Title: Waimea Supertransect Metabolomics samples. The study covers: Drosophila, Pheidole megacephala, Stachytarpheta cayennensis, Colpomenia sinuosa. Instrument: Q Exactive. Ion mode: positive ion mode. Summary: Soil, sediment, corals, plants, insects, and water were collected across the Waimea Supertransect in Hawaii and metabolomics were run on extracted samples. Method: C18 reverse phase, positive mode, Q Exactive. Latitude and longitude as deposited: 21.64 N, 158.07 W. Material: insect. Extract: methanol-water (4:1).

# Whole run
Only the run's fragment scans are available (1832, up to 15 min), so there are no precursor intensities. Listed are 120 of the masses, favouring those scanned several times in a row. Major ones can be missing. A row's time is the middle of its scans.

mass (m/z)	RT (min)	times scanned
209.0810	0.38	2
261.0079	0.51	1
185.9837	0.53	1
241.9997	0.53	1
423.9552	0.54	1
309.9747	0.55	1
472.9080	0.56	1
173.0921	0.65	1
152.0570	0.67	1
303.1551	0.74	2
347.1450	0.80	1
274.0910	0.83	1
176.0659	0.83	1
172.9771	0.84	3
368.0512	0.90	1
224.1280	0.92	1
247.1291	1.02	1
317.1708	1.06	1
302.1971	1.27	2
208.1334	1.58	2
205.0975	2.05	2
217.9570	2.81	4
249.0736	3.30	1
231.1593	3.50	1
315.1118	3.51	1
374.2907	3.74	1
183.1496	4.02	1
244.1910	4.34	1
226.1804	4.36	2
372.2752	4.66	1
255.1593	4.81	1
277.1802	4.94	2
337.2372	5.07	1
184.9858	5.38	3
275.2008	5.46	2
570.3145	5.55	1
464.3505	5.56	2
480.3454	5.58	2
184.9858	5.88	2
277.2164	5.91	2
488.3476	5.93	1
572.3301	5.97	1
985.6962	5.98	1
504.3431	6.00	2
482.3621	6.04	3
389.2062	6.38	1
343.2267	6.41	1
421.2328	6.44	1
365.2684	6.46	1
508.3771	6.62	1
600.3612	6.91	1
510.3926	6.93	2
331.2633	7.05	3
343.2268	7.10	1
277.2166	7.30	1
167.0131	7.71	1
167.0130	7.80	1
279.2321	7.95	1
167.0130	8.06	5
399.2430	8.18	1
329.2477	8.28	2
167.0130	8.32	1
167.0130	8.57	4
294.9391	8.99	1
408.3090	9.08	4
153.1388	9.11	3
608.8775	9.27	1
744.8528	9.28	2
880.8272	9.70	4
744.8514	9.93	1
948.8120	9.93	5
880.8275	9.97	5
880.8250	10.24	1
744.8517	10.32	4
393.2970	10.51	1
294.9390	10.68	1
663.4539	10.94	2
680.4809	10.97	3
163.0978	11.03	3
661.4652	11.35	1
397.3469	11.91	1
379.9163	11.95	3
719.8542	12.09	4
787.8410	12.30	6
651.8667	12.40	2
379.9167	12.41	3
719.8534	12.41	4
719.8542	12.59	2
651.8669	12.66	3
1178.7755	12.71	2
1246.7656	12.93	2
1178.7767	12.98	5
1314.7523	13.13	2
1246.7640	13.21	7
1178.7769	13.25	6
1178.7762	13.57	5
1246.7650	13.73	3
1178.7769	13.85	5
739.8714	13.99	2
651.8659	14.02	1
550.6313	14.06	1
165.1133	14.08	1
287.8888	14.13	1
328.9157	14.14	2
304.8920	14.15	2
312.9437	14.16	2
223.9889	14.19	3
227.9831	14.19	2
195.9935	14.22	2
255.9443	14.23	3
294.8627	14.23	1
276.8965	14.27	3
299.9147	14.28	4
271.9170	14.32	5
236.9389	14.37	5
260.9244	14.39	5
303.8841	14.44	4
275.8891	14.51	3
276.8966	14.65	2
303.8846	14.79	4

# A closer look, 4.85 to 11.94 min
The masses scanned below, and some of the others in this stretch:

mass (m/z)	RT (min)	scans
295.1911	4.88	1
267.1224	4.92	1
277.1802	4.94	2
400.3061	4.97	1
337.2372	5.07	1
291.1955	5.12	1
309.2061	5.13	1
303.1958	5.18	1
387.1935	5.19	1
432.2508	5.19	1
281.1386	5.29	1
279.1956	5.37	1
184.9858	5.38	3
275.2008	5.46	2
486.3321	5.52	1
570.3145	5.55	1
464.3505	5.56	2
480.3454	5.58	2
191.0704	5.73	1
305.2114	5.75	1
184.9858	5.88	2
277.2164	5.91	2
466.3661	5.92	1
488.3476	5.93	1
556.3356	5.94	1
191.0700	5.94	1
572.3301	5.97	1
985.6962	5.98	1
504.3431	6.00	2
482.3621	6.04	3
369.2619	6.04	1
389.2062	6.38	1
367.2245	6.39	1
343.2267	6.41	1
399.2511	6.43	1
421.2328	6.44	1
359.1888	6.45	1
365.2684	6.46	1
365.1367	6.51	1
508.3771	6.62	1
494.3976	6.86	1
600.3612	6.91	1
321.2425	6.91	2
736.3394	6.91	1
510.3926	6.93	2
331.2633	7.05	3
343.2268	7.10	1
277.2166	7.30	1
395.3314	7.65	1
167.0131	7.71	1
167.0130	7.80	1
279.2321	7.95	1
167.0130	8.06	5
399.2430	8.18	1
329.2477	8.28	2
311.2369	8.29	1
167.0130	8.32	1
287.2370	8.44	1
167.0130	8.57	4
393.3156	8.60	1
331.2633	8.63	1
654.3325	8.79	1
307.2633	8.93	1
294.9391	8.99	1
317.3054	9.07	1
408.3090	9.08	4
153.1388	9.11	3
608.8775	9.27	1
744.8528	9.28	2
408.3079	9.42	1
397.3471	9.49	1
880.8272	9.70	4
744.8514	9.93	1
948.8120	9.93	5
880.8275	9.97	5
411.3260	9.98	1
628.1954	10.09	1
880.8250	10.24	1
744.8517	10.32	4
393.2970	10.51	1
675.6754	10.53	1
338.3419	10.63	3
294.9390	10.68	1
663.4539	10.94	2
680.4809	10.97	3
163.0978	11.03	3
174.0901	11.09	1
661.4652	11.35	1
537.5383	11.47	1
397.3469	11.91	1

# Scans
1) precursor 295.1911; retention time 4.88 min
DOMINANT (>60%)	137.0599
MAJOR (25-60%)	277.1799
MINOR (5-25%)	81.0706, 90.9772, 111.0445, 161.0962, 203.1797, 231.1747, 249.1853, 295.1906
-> C17H27O4+; most likely C17H26O4 as [M+H]+. No structure assigned. (p = 0.85).
Assigned peaks:
- m/z 295.1906 C17H27O4+ precursor
- m/z 277.1799 C17H25O3+
- m/z 249.1853 C16H25O2+
- m/z 231.1747 C16H23O+
- m/z 203.1797 C15H23+
- m/z 161.0962 C11H13O+
- m/z 137.0599 C8H9O2+
- m/z 111.0445 C6H7O2+
- m/z 81.0706 C6H9+

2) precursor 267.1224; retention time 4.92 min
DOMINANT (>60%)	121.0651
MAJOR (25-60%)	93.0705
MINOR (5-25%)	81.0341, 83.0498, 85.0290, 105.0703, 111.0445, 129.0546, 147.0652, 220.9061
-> Ion formula C14H19O5+; adduct and structure open. (p = 0.99).
Assigned peaks:
- m/z 147.0652 C6H11O4+
- m/z 129.0546 C6H9O3+
- m/z 121.0651 C8H9O+
- m/z 111.0445 C6H7O2+
- m/z 105.0703 C8H9+
- m/z 93.0705 C7H9+
- m/z 85.0290 C4H5O2+
- m/z 83.0498 C5H7O+
- m/z 81.0341 C5H5O+

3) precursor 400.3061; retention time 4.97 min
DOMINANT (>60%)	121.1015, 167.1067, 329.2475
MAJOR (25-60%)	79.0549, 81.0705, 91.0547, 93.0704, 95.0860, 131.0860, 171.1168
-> A weak lead: FA 22:3;O3, C22H38O5, [M+NH4]+. (p = 0.51).
Assigned peaks:
- m/z 329.2475 C22H33O2+
- m/z 171.1168 C13H15+
- m/z 167.1067 C10H15O2+
- m/z 131.0860 C10H11+
- m/z 121.1015 C9H13+
- m/z 95.0860 C7H11+
- m/z 93.0704 C7H9+
- m/z 91.0547 C7H7+
- m/z 81.0705 C6H9+
- m/z 79.0549 C6H7+

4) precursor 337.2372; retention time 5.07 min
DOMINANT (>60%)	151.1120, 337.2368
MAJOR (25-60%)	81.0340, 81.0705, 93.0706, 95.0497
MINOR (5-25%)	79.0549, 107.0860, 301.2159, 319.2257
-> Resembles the [M+H]+ spectrum of FA 18:3;O (m/z 295.2268); the precursor differs by +C2H2O. 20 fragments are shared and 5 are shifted. Ion C20H33O4+, neutral C20H32O4. The formula is firmer than the structure.
Assigned peaks:
- m/z 337.2368 C20H33O4+ precursor
- m/z 151.1120 C10H15O+
- m/z 107.0860 C8H11+
- m/z 95.0497 C6H7O+
- m/z 93.0706 C7H9+
- m/z 81.0705 C6H9+
- m/z 81.0340 C5H5O+
- m/z 79.0549 C6H7+

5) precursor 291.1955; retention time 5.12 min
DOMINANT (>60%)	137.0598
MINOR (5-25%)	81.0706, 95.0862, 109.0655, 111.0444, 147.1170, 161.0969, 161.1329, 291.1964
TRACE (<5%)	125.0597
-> Ion formula C18H27O3+; adduct and structure open. (p = 0.99).
Assigned peaks:
- m/z 291.1964 C18H27O3+ precursor
- m/z 161.1329 C12H17+
- m/z 161.0969 C11H13O+
- m/z 147.1170 C11H15+
- m/z 137.0598 C8H9O2+
- m/z 125.0597 C7H9O2+
- m/z 111.0444 C6H7O2+
- m/z 109.0655 C7H9O+
- m/z 95.0862 C7H11+
- m/z 81.0706 C6H9+

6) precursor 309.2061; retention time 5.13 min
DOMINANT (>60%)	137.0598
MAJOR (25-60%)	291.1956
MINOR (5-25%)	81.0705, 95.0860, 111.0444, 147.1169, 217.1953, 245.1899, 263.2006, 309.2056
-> Ion formula C18H29O4+; adduct and structure open. (p = 0.99).
Assigned peaks:
- m/z 309.2056 C18H29O4+ precursor
- m/z 291.1956 C18H27O3+
- m/z 263.2006 C17H27O2+
- m/z 245.1899 C17H25O+
- m/z 217.1953 C16H25+
- m/z 147.1169 C11H15+
- m/z 137.0598 C8H9O2+
- m/z 111.0444 C6H7O2+
- m/z 95.0860 C7H11+
- m/z 81.0705 C6H9+

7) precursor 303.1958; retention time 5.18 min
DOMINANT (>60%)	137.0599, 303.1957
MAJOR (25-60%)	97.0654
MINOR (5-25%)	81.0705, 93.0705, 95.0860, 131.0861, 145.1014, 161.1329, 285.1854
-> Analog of nandrolone (CC12CCC3C4=C(CCC3C1CCC2O)CC(=O)CC4); mass difference +27.9949, +CO. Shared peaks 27, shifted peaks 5. So [M+H]+ of C19H26O3. Treat the relationship as a lead only.
Assigned peaks:
- m/z 303.1957 C19H27O3+ precursor
- m/z 285.1854 C19H25O2+
- m/z 161.1329 C12H17+
- m/z 145.1014 C11H13+
- m/z 137.0599 C8H9O2+
- m/z 131.0861 C10H11+
- m/z 95.0860 C7H11+
- m/z 93.0705 C7H9+
- m/z 81.0705 C6H9+

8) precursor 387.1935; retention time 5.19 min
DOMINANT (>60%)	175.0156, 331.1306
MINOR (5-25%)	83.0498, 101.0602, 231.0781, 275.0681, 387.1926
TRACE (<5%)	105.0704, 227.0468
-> Best ion formula, uncertain: C21H27N2O5+. (p = 0.75).
Assigned peaks:
- m/z 387.1926 C21H27N2O5+ precursor
- m/z 331.1306 C17H19N2O5+
- m/z 275.0681 C13H11N2O5+
- m/z 231.0781 C12H11N2O3+
- m/z 227.0468 C12H7N2O3+
- m/z 101.0602 C5H9O2+
- m/z 83.0498 C5H7O+

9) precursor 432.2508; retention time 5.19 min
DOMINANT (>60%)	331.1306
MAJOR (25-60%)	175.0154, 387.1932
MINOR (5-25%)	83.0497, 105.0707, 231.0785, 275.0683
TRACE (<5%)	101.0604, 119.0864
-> Losses from the precursor: C2H7N to 387.1932. Ranked ion formulas (unconfirmed): C21H39NO6P+ 0.39. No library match.

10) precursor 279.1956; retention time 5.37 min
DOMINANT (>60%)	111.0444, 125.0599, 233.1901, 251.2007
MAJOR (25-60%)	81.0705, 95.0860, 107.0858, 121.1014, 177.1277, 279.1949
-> Ion formula C17H27O3+; adduct and structure open. (p = 0.96).
Assigned peaks:
- m/z 279.1949 C17H27O3+ precursor
- m/z 251.2007 C16H27O2+
- m/z 233.1901 C16H25O+
- m/z 177.1277 C12H17O+
- m/z 125.0599 C7H9O2+
- m/z 121.1014 C9H13+
- m/z 111.0444 C6H7O2+
- m/z 107.0858 C8H11+
- m/z 95.0860 C7H11+
- m/z 81.0705 C6H9+

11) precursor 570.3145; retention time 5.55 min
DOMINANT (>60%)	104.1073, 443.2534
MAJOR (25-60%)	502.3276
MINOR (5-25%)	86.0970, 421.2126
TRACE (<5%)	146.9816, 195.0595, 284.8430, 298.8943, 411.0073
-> Formula: undetermined. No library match.

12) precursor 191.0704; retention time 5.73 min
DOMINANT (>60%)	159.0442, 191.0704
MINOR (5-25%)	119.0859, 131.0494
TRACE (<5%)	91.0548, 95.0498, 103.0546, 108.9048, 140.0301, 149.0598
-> Ion formula C11H11O3+; adduct and structure open. (p = 1.00).
Assigned peaks:
- m/z 191.0704 C11H11O3+ precursor
- m/z 159.0442 C10H7O2+
- m/z 131.0494 C9H7O+
- m/z 119.0859 C9H11+
- m/z 103.0546 C8H7+

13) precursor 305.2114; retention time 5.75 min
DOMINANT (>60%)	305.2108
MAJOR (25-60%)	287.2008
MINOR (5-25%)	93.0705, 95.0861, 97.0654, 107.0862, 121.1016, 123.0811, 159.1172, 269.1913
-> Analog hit: FA 18:3 | [M+H-H2O]+ | delta +43.9898 | +CO2. (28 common, 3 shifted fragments) That gives C19H29O3+. The formula is firmer than the structure.
Assigned peaks:
- m/z 305.2108 C19H29O3+ precursor
- m/z 287.2008 C19H27O2+
- m/z 159.1172 C12H15+
- m/z 123.0811 C8H11O+
- m/z 121.1016 C9H13+
- m/z 107.0862 C8H11+
- m/z 97.0654 C6H9O+
- m/z 95.0861 C7H11+
- m/z 93.0705 C7H9+

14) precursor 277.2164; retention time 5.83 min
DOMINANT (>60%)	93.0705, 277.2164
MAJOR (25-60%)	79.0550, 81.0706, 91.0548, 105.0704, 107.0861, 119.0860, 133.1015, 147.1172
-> Ion formula C18H29O2+; adduct and structure open. (p = 1.00).
Assigned peaks:
- m/z 277.2164 C18H29O2+ precursor
- m/z 147.1172 C11H15+
- m/z 133.1015 C10H13+
- m/z 119.0860 C9H11+
- m/z 107.0861 C8H11+
- m/z 105.0704 C8H9+
- m/z 93.0705 C7H9+
- m/z 91.0548 C7H7+
- m/z 81.0706 C6H9+
- m/z 79.0550 C6H7+

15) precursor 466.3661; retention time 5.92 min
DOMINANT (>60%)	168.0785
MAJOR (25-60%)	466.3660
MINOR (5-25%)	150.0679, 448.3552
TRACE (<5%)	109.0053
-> Best ion formula, uncertain: C24H53NO5P+. (p = 0.73).
Assigned peaks:
- m/z 466.3660 C24H53NO5P+ precursor
- m/z 448.3552 C24H51NO4P+
- m/z 168.0785 C5H15NO3P+

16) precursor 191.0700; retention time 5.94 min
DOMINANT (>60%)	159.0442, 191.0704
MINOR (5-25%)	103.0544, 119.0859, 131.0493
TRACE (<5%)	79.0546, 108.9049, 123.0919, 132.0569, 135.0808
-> Ion formula C11H11O3+; adduct and structure open. (p = 1.00).
Assigned peaks:
- m/z 191.0704 C11H11O3+ precursor
- m/z 159.0442 C10H7O2+
- m/z 131.0493 C9H7O+
- m/z 119.0859 C9H11+
- m/z 103.0544 C8H7+

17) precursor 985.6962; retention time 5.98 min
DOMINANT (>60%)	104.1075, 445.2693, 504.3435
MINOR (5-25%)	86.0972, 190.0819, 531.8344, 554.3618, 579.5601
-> Best ion formula, uncertain: C48H104N2NaO12P2+. (p = 0.84).
Assigned peaks:
- m/z 504.3435 C24H52NNaO6P+
- m/z 104.1075 C5H14NO+
- m/z 86.0972 C5H12N+

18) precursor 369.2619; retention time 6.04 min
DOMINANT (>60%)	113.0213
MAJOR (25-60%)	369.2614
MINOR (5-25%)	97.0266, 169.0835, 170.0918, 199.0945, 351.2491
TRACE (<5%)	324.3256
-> Ranked ion formulas (unconfirmed): C19H38NaO5+ 0.35. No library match.

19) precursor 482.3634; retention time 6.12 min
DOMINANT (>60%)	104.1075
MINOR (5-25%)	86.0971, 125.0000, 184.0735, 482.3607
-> Probably LPC O-16:0, C24H52NO6P, as [M+H]+. (p = 0.84).
Assigned peaks:
- m/z 482.3607 C24H53NO6P+ precursor
- m/z 184.0735 C5H15NO4P+
- m/z 125.0000 C2H6O4P+
- m/z 104.1075 C5H14NO+
- m/z 86.0971 C5H12N+

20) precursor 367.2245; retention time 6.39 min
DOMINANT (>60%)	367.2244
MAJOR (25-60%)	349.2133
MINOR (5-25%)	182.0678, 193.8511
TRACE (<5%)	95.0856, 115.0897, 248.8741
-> Best ion formula, uncertain: C22H32NaO3+.

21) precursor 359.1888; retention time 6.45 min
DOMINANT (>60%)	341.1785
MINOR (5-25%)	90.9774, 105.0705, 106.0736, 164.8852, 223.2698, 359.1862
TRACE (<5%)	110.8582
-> Losses from the precursor: H2O to 341.1785. Ranked ion formulas (unconfirmed): C21H28ClN2O+ 0.51; C19H24FN4O2+ 0.31; C20H28N2O2P+ 0.14. The first would be C21H27ClN2O as [M+H]+. Assuming C21H28ClN2O+: assigned product ions: 341.1785 C21H26ClN2+, 105.0705 C8H9+. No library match.

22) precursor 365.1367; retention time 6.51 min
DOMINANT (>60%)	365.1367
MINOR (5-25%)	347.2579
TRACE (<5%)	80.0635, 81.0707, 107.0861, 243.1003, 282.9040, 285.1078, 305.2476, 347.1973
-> Ion formula C20H22NaO5+; adduct and structure open. Another ion of the same compound would help confirm this.

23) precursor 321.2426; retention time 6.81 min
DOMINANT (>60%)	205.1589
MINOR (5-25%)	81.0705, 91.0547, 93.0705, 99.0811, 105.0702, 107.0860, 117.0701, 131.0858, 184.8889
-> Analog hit: FA 18:3;O | [M+H]+ | delta +26.0157 | +C2H2. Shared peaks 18, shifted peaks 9. So [M+H]+ of C20H32O3. The link is tentative.
Assigned peaks:
- m/z 205.1589 C14H21O+
- m/z 131.0858 C10H11+
- m/z 117.0701 C9H9+
- m/z 107.0860 C8H11+
- m/z 105.0702 C8H9+
- m/z 99.0811 C6H11O+
- m/z 93.0705 C7H9+
- m/z 91.0547 C7H7+
- m/z 81.0705 C6H9+

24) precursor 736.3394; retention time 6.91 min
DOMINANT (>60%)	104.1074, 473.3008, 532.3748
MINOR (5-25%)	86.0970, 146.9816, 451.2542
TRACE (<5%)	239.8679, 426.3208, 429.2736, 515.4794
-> Formula: undetermined. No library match.

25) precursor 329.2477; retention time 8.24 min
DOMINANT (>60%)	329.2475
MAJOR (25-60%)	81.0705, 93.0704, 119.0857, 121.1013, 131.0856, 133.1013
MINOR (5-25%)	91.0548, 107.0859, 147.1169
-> Ion formula C22H33O2+; adduct and structure open. (p = 1.00). Likely class: Fatty Acyls.
Assigned peaks:
- m/z 329.2475 C22H33O2+ precursor
- m/z 147.1169 C11H15+
- m/z 133.1013 C10H13+
- m/z 131.0856 C10H11+
- m/z 121.1013 C9H13+
- m/z 119.0857 C9H11+
- m/z 107.0859 C8H11+
- m/z 93.0704 C7H9+
- m/z 91.0548 C7H7+
- m/z 81.0705 C6H9+

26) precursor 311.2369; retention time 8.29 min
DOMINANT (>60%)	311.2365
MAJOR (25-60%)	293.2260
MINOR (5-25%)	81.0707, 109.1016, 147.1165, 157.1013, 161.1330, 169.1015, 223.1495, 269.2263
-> Ion formula C22H31O+; adduct and structure open. (p = 0.99).
Structure candidates, most likely first:
- CC12CCC(O)CC1CCC1C2CCC23C(=O)C=CCC2CCC13 as [M+H-H2O]+ (24%)
- CC12CCC(O)CC1CCC1C2CCC23CC=CC(=O)C2CCC13 as [M+H-H2O]+ (11%)
- CC12CCC(O)CC1CCC1C2CCC23C=CC(=O)CC2CCC13 as [M+H-H2O]+ (6%)
- CC(=O)C1(O)C(C)CC2C3CC=C4CC(O)CCC4(C)C3CCC21C as [M+H-2H2O]+ (4%)
- CC12CCC(O)CC1CCC1C2CCC23CC(=O)C=CC2CCC13 as [M+H-H2O]+ (4%)
- not listed (51%)
Assigned peaks:
- m/z 311.2365 C22H31O+ precursor
- m/z 269.2263 C20H29+
- m/z 223.1495 C17H19+
- m/z 169.1015 C13H13+
- m/z 161.1330 C12H17+
- m/z 157.1013 C12H13+
- m/z 147.1165 C11H15+
- m/z 109.1016 C8H13+
- m/z 81.0707 C6H9+

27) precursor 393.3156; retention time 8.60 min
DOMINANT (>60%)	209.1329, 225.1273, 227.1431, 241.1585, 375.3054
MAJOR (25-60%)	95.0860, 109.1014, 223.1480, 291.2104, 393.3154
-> Best ion formula, uncertain: C28H41O+. (p = 0.80).
Assigned peaks:
- m/z 393.3154 C28H41O+ precursor
- m/z 375.3054 C28H39+
- m/z 241.1585 C17H21O+
- m/z 227.1431 C16H19O+
- m/z 225.1273 C16H17O+
- m/z 223.1480 C17H19+
- m/z 209.1329 C16H17+
- m/z 109.1014 C8H13+
- m/z 95.0860 C7H11+

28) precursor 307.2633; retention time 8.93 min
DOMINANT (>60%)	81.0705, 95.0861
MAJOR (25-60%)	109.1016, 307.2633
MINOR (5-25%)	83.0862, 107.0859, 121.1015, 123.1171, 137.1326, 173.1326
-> FA 20:3, C20H34O2, [M+H]+ (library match). (fatty acid).
Assigned peaks:
- m/z 307.2633 C20H35O2+ precursor
- m/z 137.1326 C10H17+
- m/z 123.1171 C9H15+
- m/z 121.1015 C9H13+
- m/z 109.1016 C8H13+
- m/z 107.0859 C8H11+
- m/z 95.0861 C7H11+
- m/z 83.0862 C6H11+
- m/z 81.0705 C6H9+

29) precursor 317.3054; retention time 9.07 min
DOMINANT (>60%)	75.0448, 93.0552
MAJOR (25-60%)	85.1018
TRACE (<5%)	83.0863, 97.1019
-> Lipid MG O-16:0 (C19H40O3, [M+H]+); chains and positions are not fixed. (p = 0.95).
Assigned peaks:
- m/z 93.0552 C3H9O3+
- m/z 85.1018 C6H13+
- m/z 83.0863 C6H11+
- m/z 75.0448 C3H7O2+

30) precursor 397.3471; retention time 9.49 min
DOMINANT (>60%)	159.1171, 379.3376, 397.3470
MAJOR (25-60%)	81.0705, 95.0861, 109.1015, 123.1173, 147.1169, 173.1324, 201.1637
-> Ion formula C28H45O+; adduct and structure open. (p = 1.00). Likely class: Steroids and steroid derivatives.
Structure candidates, most likely first:
- CC(C)=C(C)CCC(C)C1CCC2C3=CC=C4CC(O)CCC4(C)C3CCC21C as [M+H]+ (17%)
- CC(CCC(C)C(C)(C)O)C1CCC2C3=CC=C4CC(O)CCC4(C)C3CCC21C as [M+H-H2O]+ (9%)
- not listed (74%)
Assigned peaks:
- m/z 397.3470 C28H45O+ precursor
- m/z 379.3376 C28H43+
- m/z 201.1637 C15H21+
- m/z 173.1324 C13H17+
- m/z 159.1171 C12H15+
- m/z 147.1169 C11H15+
- m/z 123.1173 C9H15+
- m/z 109.1015 C8H13+
- m/z 95.0861 C7H11+
- m/z 81.0705 C6H9+

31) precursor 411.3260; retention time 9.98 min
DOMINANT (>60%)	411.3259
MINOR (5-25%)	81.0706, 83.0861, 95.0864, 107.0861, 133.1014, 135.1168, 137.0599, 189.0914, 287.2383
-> Ion formula C28H43O2+; adduct and structure open. (p = 0.99). Likely class: Steroids and steroid derivatives.
Assigned peaks:
- m/z 411.3259 C28H43O2+ precursor
- m/z 287.2383 C20H31O+
- m/z 189.0914 C12H13O2+
- m/z 137.0599 C8H9O2+
- m/z 135.1168 C10H15+
- m/z 133.1014 C10H13+
- m/z 107.0861 C8H11+
- m/z 95.0864 C7H11+
- m/z 83.0861 C6H11+
- m/z 81.0706 C6H9+

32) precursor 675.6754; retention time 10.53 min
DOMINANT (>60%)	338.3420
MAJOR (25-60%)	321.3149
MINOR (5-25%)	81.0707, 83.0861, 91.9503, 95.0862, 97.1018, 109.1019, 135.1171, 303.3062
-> Ion formula C44H87N2O2+; adduct and structure open. (p = 0.99). Likely class: Fatty Acyls.
Assigned peaks:
- m/z 338.3420 C22H44NO+
- m/z 303.3062 C22H39+
- m/z 135.1171 C10H15+
- m/z 109.1019 C8H13+
- m/z 97.1018 C7H13+
- m/z 95.0862 C7H11+
- m/z 83.0861 C6H11+
- m/z 81.0707 C6H9+

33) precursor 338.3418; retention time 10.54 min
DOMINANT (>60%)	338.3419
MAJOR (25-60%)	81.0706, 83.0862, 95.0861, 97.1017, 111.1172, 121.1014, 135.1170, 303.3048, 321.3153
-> Ion formula C22H44NO+; adduct and structure open. (p = 1.00). Likely class: Fatty Acyls. Possibly formed in the source.
Assigned peaks:
- m/z 338.3419 C22H44NO+ precursor
- m/z 321.3153 C22H41O+
- m/z 303.3048 C22H39+
- m/z 135.1170 C10H15+
- m/z 121.1014 C9H13+
- m/z 111.1172 C8H15+
- m/z 97.1017 C7H13+
- m/z 95.0861 C7H11+
- m/z 83.0862 C6H11+
- m/z 81.0706 C6H9+

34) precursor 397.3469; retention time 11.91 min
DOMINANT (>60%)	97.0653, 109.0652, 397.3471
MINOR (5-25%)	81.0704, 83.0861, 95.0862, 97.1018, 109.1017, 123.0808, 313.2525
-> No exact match. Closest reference: Brassicasterol, CC(C)C(C)C=CC(C)C1CCC2C3CC=C4CC(O)CCC4(C)C3CCC12C ([M+H]+ 399.3621), shifted by -2.0157 (-H2). (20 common, 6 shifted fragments) Likely C28H44O, observed as [M+H]+. Suggests two fewer hydrogens (one more ring or double bond). Treat the relationship as a lead only.
Assigned peaks:
- m/z 397.3471 C28H45O+ precursor
- m/z 123.0808 C8H11O+
- m/z 109.0652 C7H9O+
- m/z 97.1018 C7H13+
- m/z 97.0653 C6H9O+
- m/z 95.0862 C7H11+
- m/z 83.0861 C6H11+
- m/z 81.0704 C6H9+

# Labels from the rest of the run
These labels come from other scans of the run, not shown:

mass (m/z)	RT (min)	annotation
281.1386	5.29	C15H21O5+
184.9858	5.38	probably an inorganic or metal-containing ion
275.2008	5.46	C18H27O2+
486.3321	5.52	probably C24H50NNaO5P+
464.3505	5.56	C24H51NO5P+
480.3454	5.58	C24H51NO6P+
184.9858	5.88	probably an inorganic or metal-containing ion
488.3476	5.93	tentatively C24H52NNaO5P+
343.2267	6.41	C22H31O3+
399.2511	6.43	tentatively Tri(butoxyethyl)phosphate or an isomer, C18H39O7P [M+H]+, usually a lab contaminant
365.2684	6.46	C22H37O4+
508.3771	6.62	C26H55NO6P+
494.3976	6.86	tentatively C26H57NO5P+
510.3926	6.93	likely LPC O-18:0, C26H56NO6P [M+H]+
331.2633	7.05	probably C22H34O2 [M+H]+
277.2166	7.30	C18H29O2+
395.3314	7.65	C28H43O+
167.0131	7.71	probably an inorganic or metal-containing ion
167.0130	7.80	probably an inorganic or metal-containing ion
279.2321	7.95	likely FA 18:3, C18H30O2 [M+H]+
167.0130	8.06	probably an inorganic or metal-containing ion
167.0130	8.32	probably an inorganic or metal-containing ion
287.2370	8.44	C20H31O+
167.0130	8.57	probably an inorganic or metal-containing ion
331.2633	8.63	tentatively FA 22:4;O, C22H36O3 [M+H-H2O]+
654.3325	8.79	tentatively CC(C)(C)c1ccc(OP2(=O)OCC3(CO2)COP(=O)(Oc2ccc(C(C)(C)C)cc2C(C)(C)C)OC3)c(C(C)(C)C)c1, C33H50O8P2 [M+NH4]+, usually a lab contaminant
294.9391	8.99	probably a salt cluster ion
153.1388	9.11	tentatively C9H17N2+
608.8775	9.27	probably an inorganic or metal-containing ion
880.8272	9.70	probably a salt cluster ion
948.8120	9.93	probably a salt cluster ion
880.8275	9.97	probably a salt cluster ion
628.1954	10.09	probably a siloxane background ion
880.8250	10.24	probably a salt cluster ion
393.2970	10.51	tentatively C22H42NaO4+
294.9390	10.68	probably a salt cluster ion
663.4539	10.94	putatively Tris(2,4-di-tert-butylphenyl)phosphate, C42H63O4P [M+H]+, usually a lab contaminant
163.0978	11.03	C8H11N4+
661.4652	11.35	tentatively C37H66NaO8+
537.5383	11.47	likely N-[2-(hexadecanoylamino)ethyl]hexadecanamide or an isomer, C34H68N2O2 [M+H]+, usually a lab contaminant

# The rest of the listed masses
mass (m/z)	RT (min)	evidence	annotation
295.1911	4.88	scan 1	probably C17H26O4 [M+H]+
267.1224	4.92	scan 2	C14H19O5+
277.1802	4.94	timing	probably [M+H-H2O]+ of the molecule that gives 295.1911 (C17H26O4)
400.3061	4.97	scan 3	tentatively FA 22:3;O3, C22H38O5 [M+NH4]+
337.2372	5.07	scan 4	probably C20H32O4 [M+H]+
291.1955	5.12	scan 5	C18H27O3+
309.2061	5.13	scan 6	C18H29O4+
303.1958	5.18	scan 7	probably C19H26O3 [M+H]+
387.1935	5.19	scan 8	tentatively C21H27N2O5+
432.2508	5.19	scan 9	unknown
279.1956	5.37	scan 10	C17H27O3+
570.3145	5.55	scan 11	unknown
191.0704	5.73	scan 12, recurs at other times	C11H11O3+ (perhaps background, or a peak's tail)
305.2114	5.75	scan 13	C19H29O3+
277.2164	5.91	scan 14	C18H29O2+
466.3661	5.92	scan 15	tentatively C24H53NO5P+
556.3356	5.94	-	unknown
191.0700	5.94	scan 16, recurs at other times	C11H11O3+ (perhaps background, or a peak's tail)
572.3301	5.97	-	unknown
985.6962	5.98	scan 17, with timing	probably [2M+Na]+ of the molecule that gives 482.3621 (likely LPC O-16:0)
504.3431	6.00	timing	probably [M+Na]+ of the molecule that gives 482.3621 (likely LPC O-16:0)
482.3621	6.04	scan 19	likely LPC O-16:0, C24H52NO6P [M+H]+
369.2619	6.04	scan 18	unknown
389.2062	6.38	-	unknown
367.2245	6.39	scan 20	tentatively C22H32NaO3+
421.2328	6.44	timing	probably [M+Na]+ of the molecule that gives 399.2511 (tentatively Tri(butoxyethyl)phosphate or an isomer), usually a lab contaminant
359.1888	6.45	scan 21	unknown
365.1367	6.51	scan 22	probably C20H22NaO5+
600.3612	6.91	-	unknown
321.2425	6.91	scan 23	probably C20H32O3 [M+H]+
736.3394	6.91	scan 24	unknown
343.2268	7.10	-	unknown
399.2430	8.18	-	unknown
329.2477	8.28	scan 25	C22H33O2+
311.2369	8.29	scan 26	C22H31O+
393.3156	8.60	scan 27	tentatively C28H41O+
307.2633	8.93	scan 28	putatively FA 20:3, C20H34O2 [M+H]+
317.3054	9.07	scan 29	MG O-16:0, C19H40O3 [M+H]+
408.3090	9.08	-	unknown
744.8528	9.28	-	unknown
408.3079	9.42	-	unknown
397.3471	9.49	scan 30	C28H45O+
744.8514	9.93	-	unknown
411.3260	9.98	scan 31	C28H43O2+
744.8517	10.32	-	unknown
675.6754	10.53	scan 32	C44H87N2O2+
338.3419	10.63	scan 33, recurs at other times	C22H44NO+ (perhaps background, or a peak's tail)
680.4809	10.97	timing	probably [M+NH4]+ of the molecule that gives 663.4539 (putatively Tris(2,4-di-tert-butylphenyl)phosphate), usually a lab contaminant
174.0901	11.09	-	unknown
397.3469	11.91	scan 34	probably C28H44O [M+H]+

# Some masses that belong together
- At 4.88 min, 2 masses probably come from one molecule, C17H26O4: 295.1911 [M+H]+ and 277.1802 [M+H-H2O]+.
- At 6.04 min, 3 masses probably come from one molecule, likely LPC O-16:0 (C24H52NO6P): 482.3621 [M+H]+, 504.3431 [M+Na]+ and 985.6962 [2M+Na]+.
- At 6.43 min, 2 masses probably come from one molecule, tentatively Tri(butoxyethyl)phosphate or an isomer (C18H39O7P), usually a lab contaminant: 399.2511 [M+H]+ and 421.2328 [M+Na]+.
- At 10.94 min, 2 masses probably come from one molecule, putatively Tris(2,4-di-tert-butylphenyl)phosphate (C42H63O4P), usually a lab contaminant: 663.4539 [M+H]+ and 680.4809 [M+NH4]+.